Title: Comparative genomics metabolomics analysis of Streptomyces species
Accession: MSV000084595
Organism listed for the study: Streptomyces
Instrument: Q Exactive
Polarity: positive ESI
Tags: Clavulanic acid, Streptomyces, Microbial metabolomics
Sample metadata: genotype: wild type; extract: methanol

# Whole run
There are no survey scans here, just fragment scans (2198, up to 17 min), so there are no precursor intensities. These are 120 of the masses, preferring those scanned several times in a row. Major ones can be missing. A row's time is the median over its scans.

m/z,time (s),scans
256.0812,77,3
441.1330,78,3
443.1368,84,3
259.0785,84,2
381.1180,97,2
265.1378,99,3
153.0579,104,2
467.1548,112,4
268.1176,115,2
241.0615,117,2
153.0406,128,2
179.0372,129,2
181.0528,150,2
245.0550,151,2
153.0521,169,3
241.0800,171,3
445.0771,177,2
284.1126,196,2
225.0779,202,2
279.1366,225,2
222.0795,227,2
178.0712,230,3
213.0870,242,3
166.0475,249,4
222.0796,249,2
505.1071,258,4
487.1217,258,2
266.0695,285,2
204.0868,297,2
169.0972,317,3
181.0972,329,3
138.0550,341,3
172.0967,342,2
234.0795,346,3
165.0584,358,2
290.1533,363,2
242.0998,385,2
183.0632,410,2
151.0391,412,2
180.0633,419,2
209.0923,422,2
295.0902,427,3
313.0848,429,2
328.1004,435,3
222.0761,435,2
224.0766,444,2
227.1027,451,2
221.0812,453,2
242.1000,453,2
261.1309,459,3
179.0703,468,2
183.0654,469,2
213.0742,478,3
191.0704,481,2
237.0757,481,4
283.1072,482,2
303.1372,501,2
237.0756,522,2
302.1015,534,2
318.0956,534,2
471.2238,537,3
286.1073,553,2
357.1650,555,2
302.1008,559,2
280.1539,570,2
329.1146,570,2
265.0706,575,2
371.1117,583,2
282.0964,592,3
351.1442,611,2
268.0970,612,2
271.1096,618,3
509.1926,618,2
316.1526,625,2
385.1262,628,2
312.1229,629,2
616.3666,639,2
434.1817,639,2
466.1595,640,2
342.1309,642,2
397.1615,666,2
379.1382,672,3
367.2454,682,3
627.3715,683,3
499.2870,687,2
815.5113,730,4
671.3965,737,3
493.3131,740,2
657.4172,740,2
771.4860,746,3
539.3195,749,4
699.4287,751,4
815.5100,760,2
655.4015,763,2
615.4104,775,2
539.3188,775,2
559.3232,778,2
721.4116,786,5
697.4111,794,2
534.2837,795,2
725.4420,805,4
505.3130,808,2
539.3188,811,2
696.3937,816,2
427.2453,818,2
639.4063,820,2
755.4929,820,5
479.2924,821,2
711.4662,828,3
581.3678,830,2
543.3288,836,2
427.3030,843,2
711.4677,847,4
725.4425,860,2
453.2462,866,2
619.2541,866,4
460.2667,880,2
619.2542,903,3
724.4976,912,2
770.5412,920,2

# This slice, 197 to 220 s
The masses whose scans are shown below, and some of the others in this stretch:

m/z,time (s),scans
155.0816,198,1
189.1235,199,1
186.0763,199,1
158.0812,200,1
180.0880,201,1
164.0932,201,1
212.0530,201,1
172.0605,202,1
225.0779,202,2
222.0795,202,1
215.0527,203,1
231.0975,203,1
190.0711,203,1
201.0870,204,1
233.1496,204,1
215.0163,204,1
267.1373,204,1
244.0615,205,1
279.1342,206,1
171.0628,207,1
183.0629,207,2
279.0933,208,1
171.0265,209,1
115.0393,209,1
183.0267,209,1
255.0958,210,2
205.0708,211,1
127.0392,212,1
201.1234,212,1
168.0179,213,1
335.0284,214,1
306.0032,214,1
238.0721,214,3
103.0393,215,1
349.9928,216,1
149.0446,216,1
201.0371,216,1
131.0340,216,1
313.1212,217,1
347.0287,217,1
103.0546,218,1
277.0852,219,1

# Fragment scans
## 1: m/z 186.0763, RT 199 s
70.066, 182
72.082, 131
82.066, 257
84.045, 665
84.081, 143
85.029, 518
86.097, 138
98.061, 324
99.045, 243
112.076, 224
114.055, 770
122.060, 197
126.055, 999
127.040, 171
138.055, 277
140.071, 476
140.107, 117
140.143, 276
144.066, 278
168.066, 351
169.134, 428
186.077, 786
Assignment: The ion is C8H12NO4+. Estimated probability 1.00.
Fragment ions:
  70.066: C4H8N+ (loss of C4H4O4)
  72.082: C4H10N+ (loss of C4H2O4)
  82.066: C5H8N+ (loss of C3H4O4)
  84.045: C4H6NO+ (loss of C4H6O3)
  84.081: C5H10N+ (loss of C3H2O4)
  85.029: C4H5O2+ (loss of C4H7NO2)
  86.097: C5H12N+ (loss of C3O4)
  98.061: C5H8NO+ (loss of C3H4O3)
  99.045: C5H7O2+ (loss of C3H5NO2)
  112.076: C6H10NO+ (loss of C2H2O3)
  114.055: C5H8NO2+ (loss of C3H4O2)
  122.060: C7H8NO+ (loss of CH2O2 + H2O)
  126.055: C6H8NO2+ (loss of C2H4O2)
  127.040: C6H7O3+ (loss of C2H5NO)
  138.055: C7H8NO2+ (loss of CH4O2)
  140.071: C7H10NO2+ (loss of CH2O2)
  144.066: C6H10NO3+ (loss of C2H2O)
  168.066: C8H10NO3+ (loss of H2O)
  186.077: precursor

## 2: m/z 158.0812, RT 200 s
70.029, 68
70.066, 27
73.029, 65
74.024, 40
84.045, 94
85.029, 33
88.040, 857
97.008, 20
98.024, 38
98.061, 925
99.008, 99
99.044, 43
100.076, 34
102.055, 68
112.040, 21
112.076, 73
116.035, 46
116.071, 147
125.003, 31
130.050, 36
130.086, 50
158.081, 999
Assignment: The ion is C7H12NO3+. Estimated probability 1.00.
Fragment ions:
  70.029: C3H4NO+ (loss of C4H8O2)
  73.029: C3H5O2+ (loss of C4H7NO)
  74.024: C2H4NO2+ (loss of C5H8O)
  84.045: C4H6NO+ (loss of C3H6O2)
  88.040: C3H6NO2+ (loss of C4H6O)
  98.024: C4H4NO2+ (loss of C3H8O)
  98.061: C5H8NO+ (loss of C2H4O2)
  99.008: C4H3O3+ (loss of C3H9N)
  99.044: C5H7O2+ (loss of C2H5NO)
  102.055: C4H8NO2+ (loss of C3H4O)
  112.076: C6H10NO+ (loss of CH2O2)
  116.035: C4H6NO3+ (loss of C3H6)
  116.071: C5H10NO2+ (loss of C2H2O)
  130.086: C6H12NO2+ (loss of CO)
  158.081: precursor

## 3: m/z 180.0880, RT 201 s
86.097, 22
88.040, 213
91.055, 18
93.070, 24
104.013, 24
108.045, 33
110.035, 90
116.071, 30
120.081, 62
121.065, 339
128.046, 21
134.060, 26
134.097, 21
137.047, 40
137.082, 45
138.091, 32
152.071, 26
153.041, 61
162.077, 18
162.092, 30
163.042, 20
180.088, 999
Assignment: Tentative composition C7H10N5O+. This spectrum alone may not be enough to confirm it.

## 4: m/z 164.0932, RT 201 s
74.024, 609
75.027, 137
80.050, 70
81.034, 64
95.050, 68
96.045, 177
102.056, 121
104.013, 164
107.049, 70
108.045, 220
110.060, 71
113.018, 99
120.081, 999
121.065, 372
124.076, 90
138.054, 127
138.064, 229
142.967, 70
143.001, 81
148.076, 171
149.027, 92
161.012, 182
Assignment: Tentative composition C7H10N5+. Much of the strong signal is not assigned to this ion.

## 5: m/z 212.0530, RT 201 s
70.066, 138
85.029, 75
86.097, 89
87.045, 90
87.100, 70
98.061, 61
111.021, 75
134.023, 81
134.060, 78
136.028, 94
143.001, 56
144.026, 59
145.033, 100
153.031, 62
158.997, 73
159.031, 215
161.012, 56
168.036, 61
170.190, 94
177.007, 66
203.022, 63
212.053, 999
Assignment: Tentative composition C7H11NNaO5+. Another ion of the same compound would help confirm this.

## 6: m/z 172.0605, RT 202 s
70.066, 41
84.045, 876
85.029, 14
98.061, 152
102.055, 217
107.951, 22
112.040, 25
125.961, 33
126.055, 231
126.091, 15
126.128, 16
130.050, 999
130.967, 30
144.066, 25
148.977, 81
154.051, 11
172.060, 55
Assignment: [M+H-H2O]+ of C7H11NO5; a weak lead is N-acetyl-dl-glutamic acid, CC(=O)NC(CCC(=O)O)C(=O)O or something close to it. Estimated probability 0.53. Class: Carboxylic acids and derivatives.
Structure candidates for C7H11NO5 [M+H-H2O]+, most likely first:
  0.32 N-acetyl-dl-glutamic acid, CC(=O)NC(CCC(=O)O)C(=O)O
  0.68 none of these
Fragment ions:
  70.066: C4H8N+ (loss of C3H2O4)
  84.045: C4H6NO+ (loss of C3H4O3)
  98.061: C5H8NO+ (loss of C2H2O3)
  102.055: C4H8NO2+ (loss of C3H2O2)
  126.055: C6H8NO2+ (loss of CH2O2)
  130.050: C5H8NO3+ (loss of C2H2O)
  172.060: precursor

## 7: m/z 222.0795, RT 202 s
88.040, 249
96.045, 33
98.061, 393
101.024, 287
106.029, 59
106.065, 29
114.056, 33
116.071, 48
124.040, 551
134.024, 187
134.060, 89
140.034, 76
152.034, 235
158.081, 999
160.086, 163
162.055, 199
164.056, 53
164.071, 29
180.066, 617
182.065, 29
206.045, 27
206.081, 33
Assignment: C8H16NO4S+; most likely C8H15NO4S as [M+H]+. No structure assigned. Estimated probability 0.92. Class: Carboxylic acids and derivatives. A better scan would help confirm this.
Fragment ions:
  88.040: C3H6NO2+ (loss of C5H10O2S)
  98.061: C5H8NO+ (loss of C3H8O3S)
  101.024: C4H5O3+ (loss of C4H11NOS)
  106.029: C6H4NO+
  116.071: C5H10NO2+ (loss of C3H6O2S)
  124.040: C6H6NO2+
  134.060: C8H8NO+
  140.034: C6H6NO3+
  158.081: C7H12NO3+ (loss of CH4OS)

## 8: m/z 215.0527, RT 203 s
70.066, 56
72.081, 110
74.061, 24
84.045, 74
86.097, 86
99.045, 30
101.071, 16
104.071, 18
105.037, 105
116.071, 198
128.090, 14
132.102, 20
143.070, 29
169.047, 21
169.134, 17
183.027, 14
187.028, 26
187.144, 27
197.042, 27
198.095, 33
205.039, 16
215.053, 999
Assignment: Precursor loses H2O to 197.042, CH2O2 to 169.047. By mass alone: 99.045 C5H7O2+, 84.045 C4H6NO+. Often a marker: 84.045 (glutamate or glutamine fragment); isomers are possible. No confident formula. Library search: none.

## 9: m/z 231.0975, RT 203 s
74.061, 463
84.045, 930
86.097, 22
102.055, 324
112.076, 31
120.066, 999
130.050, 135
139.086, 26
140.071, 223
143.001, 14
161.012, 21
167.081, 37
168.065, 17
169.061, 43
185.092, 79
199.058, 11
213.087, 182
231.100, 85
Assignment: The ion is C9H15N2O5+. Estimated probability 1.00. Class: Carboxylic acids and derivatives.
Structure candidates, most likely first:
  0.25 CC(O)C(NC(=O)C1CCC(=O)N1)C(=O)O as [M+H]+
  0.20 Glu-Thr, CC(O)C(NC(=O)C(N)CCC(=O)O)C(=O)O as [M+H-H2O]+
  0.04 gamma-glutamylthreonine, CC(O)C(NC(=O)CCC(N)C(=O)O)C(=O)O as [M+H-H2O]+
  0.51 none of these
Fragment ions:
  74.061: C3H8NO+ (loss of C6H7NO4)
  84.045: C4H6NO+ (loss of C5H9NO4)
  102.055: C4H8NO2+ (loss of C5H7NO3)
  120.066: C4H10NO3+ (loss of C5H5NO2)
  130.050: C5H8NO3+ (loss of C4H7NO2)
  140.071: C7H10NO2+ (loss of C2H5NO3)
  169.061: C7H9N2O3+ (loss of C2H6O2)
  185.092: C8H13N2O3+ (loss of CH2O2)
  213.087: C9H13N2O4+ (loss of H2O)
  231.100: precursor

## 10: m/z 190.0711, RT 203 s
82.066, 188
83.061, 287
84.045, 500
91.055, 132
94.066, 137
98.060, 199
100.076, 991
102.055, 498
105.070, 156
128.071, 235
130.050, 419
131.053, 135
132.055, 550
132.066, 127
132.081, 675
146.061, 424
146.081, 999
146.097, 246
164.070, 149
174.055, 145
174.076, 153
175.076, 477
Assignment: Comes out with scan 6, and the two masses fit one molecule, C7H11NO5, as [M+H-H2O]+ there and [M+H]+ here. That would make the ion C7H12NO5+.
Fragment ions:
  82.066: C5H8N+ (loss of C2H4O5)
  84.045: C4H6NO+ (loss of C3H6O4)
  94.066: C6H8N+ (loss of CH4O5)
  98.060: C5H8NO+ (loss of C2H4O4)
  100.076: C5H10NO+ (loss of C2H2O4)
  102.055: C4H8NO2+ (loss of C3H4O3)
  128.071: C6H10NO2+ (loss of CH2O3)
  130.050: C5H8NO3+ (loss of C2H4O2)
  132.066: C5H10NO3+ (loss of C2H2O2)
  146.081: C6H12NO3+ (loss of CO2)

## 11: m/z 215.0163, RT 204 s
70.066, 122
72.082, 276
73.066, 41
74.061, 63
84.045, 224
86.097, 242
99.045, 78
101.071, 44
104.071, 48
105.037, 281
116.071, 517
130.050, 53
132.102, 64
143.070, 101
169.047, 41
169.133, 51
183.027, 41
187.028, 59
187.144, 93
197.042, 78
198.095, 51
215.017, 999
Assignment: No confident formula. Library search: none.

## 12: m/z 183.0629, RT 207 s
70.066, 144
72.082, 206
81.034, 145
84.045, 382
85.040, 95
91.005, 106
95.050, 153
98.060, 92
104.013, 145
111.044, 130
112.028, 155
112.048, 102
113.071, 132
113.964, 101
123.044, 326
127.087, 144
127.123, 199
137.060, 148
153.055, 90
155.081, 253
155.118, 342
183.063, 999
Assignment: By mass alone: 113.071 C5H9N2O+, 111.044 C6H7O2+. No confident formula. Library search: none.

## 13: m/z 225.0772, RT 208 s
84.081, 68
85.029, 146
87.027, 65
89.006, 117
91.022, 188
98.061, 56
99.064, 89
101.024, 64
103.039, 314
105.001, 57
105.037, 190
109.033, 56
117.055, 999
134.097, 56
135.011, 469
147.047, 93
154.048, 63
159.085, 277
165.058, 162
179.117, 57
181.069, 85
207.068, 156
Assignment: Precursor loses H2O to 207.068. By mass alone: 134.097 C9H12N+, 117.055 C5H9O3+, 103.039 C4H7O3+, 101.024 C4H5O3+, 85.029 C4H5O2+. No confident formula. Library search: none.

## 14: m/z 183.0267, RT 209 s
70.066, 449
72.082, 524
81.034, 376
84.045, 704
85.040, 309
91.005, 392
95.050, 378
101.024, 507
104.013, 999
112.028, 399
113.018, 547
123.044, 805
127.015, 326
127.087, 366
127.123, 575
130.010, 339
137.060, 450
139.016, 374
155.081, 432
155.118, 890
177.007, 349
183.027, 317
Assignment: By mass alone: 101.024 C4H5O3+, 81.034 C5H5O+. No confident formula. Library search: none.

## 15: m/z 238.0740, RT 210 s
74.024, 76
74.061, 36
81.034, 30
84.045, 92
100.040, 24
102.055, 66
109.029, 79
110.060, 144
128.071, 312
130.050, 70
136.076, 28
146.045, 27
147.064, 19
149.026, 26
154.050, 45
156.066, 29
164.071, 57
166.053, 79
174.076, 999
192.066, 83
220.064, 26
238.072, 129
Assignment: Tentative composition C8H16NO5S+. This spectrum alone may not be enough to confirm it. Estimated probability 0.72.
Structure candidates for C8H15NO5S [M+H]+, most likely first:
  0.12 CC(O)C(=O)NC(CCS(C)=O)C(=O)O (in silico)
  0.88 none of these
Fragment ions:
  74.024: C2H4NO2+ (loss of C6H12O3S)
  84.045: C4H6NO+ (loss of C4H10O4S)
  102.055: C4H8NO2+ (loss of C4H8O3S)
  109.029: C6H5O2+
  110.060: C6H8NO+
  128.071: C6H10NO2+ (loss of C2H6O3S)
  130.050: C5H8NO3+ (loss of C3H8O2S)
  154.050: C7H8NO3+
  166.053: C5H12NO3S+ (loss of C3H4O2)
  174.076: C7H12NO4+ (loss of CH4OS)

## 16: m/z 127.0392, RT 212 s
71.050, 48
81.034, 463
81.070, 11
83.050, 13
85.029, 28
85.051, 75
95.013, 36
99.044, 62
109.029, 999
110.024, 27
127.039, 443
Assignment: The ion is C6H7O3+. Estimated probability 1.00.
Fragment ions:
  71.050: C4H7O+ (loss of C2O2)
  81.034: C5H5O+ (loss of CH2O2)
  99.044: C5H7O2+ (loss of CO)
  109.029: C6H5O2+ (loss of H2O)
  127.039: precursor

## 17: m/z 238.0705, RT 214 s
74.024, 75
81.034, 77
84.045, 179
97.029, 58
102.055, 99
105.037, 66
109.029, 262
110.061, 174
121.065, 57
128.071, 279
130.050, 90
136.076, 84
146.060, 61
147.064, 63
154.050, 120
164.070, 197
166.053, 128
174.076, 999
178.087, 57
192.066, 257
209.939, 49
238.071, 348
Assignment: Tentative composition C11H12NO5+. A better scan would help confirm this.

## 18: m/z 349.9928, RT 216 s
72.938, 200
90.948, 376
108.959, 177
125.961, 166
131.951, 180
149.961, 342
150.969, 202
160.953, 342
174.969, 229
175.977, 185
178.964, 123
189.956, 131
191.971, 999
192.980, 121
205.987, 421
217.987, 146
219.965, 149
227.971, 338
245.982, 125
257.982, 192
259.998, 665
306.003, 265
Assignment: Tentative composition C9H8N3O10S+. Estimated probability 0.58.
Fragment ions:
  108.959: CHO4S+
  174.969: C3HN3O4S+•
  175.977: C3H2N3O4S+ (loss of C6H6O6)
  189.956: C3N3O5S+ (loss of C6H8O5)
  191.971: C3H2N3O5S+ (loss of C6H6O5)
  192.980: C3H3N3O5S+•
  205.987: C4H4N3O5S+ (loss of C5H4O5)
  217.987: C5H4N3O5S+ (loss of C4H4O5)
  245.982: C6H4N3O6S+ (loss of C3H4O4)
  257.982: C7H4N3O6S+ (loss of C2H4O4)
  259.998: C7H6N3O6S+ (loss of C2H2O4)
  306.003: C8H8N3O8S+ (loss of CO2)

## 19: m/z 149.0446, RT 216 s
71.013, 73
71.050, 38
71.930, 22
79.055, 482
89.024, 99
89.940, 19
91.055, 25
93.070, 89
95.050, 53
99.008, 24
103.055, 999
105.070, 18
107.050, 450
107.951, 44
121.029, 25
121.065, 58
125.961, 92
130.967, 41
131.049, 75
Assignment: The ion is C5H9O5+. Another ion of the same compound would help confirm this. Much of the strong signal is not assigned to this ion.

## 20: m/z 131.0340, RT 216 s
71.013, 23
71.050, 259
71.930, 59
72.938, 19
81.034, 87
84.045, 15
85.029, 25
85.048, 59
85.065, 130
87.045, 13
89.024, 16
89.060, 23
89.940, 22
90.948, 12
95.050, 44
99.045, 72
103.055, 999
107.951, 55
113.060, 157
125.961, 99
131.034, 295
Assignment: C5H7O4+; most likely C5H6O4 as [M+H]+. No structure assigned. Much of the strong signal is not assigned to this ion.

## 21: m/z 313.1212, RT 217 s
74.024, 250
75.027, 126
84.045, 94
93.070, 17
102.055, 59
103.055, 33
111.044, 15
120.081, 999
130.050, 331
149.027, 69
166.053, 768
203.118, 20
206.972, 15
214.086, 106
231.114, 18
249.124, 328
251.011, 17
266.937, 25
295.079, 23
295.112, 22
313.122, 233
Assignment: [M+H]+ of C14H20N2O4S; a weak lead is CS(=O)CCC(NC(=O)C(N)Cc1ccccc1)C(=O)O or something close to it. Estimated probability 0.52.
Fragment ions:
  74.024: C2H4NO2+
  75.027: C3H7S+
  84.045: C4H6NO+
  102.055: C4H8NO2+
  120.081: C8H10N+ (loss of C6H11NO4S)
  130.050: C5H8NO3+ (loss of C9H13NOS)
  149.027: C5H9O3S+ (loss of C9H12N2O)
  166.053: C5H12NO3S+ (loss of C9H9NO)
  214.086: C13H12NO2+
  249.124: C13H17N2O3+ (loss of CH4OS)
  313.122: precursor

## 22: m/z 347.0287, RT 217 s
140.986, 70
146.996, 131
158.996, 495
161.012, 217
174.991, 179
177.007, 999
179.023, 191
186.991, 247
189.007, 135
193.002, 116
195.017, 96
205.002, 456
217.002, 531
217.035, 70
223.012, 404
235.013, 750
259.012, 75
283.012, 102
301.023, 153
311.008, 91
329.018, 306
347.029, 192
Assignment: Likely metal adduct ion. Estimated probability 0.77.

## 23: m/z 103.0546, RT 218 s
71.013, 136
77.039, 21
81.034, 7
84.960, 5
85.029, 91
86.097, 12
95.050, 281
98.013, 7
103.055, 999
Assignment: Tentative composition C8H7+. This spectrum alone may not be enough to confirm it.

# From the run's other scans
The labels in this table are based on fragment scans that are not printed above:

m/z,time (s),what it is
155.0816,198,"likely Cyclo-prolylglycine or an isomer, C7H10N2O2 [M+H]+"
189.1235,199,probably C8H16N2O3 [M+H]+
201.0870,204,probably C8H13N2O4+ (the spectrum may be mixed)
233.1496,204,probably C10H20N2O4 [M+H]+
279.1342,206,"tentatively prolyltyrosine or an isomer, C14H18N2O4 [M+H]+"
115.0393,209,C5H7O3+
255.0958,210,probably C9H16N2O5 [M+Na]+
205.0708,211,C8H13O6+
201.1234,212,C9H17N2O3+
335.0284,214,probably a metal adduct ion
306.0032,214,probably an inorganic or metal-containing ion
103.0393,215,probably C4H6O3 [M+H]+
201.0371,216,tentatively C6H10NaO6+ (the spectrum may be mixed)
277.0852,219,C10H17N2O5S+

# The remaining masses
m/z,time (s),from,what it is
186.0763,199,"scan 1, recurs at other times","C8H12NO4+ (perhaps background, or a peak's tail)"
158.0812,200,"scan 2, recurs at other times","C7H12NO3+ (perhaps background, or a peak's tail)"
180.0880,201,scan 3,tentatively C7H10N5O+
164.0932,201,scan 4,tentatively C7H10N5+ (the spectrum may be mixed)
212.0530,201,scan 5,tentatively C7H11NNaO5+
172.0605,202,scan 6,"tentatively N-acetyl-dl-glutamic acid or an isomer, C7H11NO5 [M+H-H2O]+"
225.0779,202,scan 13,unassigned
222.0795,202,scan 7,probably C8H15NO4S [M+H]+
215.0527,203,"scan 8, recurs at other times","unassigned (perhaps background, or a peak's tail)"
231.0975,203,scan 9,C9H15N2O5+
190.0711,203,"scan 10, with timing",probably [M+H]+ of the molecule that gives 172.0605 (tentatively N-acetyl-dl-glutamic acid or an isomer)
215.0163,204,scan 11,unassigned
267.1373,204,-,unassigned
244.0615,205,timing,probably [M+Na]+ of the molecule that gives 222.0795 (C8H15NO4S)
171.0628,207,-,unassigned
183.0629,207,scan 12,unassigned
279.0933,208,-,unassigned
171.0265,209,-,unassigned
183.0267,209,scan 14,unassigned
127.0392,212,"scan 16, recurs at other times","C6H7O3+ (perhaps background, or a peak's tail)"
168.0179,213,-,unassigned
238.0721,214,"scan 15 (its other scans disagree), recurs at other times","tentatively C8H16NO5S+ (perhaps background, or a peak's tail)"
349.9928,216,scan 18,tentatively C9H8N3O10S+
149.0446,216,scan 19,probably C5H9O5+ (the spectrum may be mixed)
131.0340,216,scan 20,probably C5H6O4 [M+H]+ (the spectrum may be mixed)
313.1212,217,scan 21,"tentatively CS(=O)CCC(NC(=O)C(N)Cc1ccccc1)C(=O)O or an isomer, C14H20N2O4S [M+H]+"
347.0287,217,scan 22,probably a metal adduct ion
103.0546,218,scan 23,tentatively C8H7+

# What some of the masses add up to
- At 202 s, 2 masses probably come from one molecule, tentatively N-acetyl-dl-glutamic acid or an isomer (C7H11NO5): 172.0605 [M+H-H2O]+ and 190.0711 [M+H]+.
- At 202 s, 2 masses probably come from one molecule, C8H15NO4S: 222.0795 [M+H]+ and 244.0615 [M+Na]+.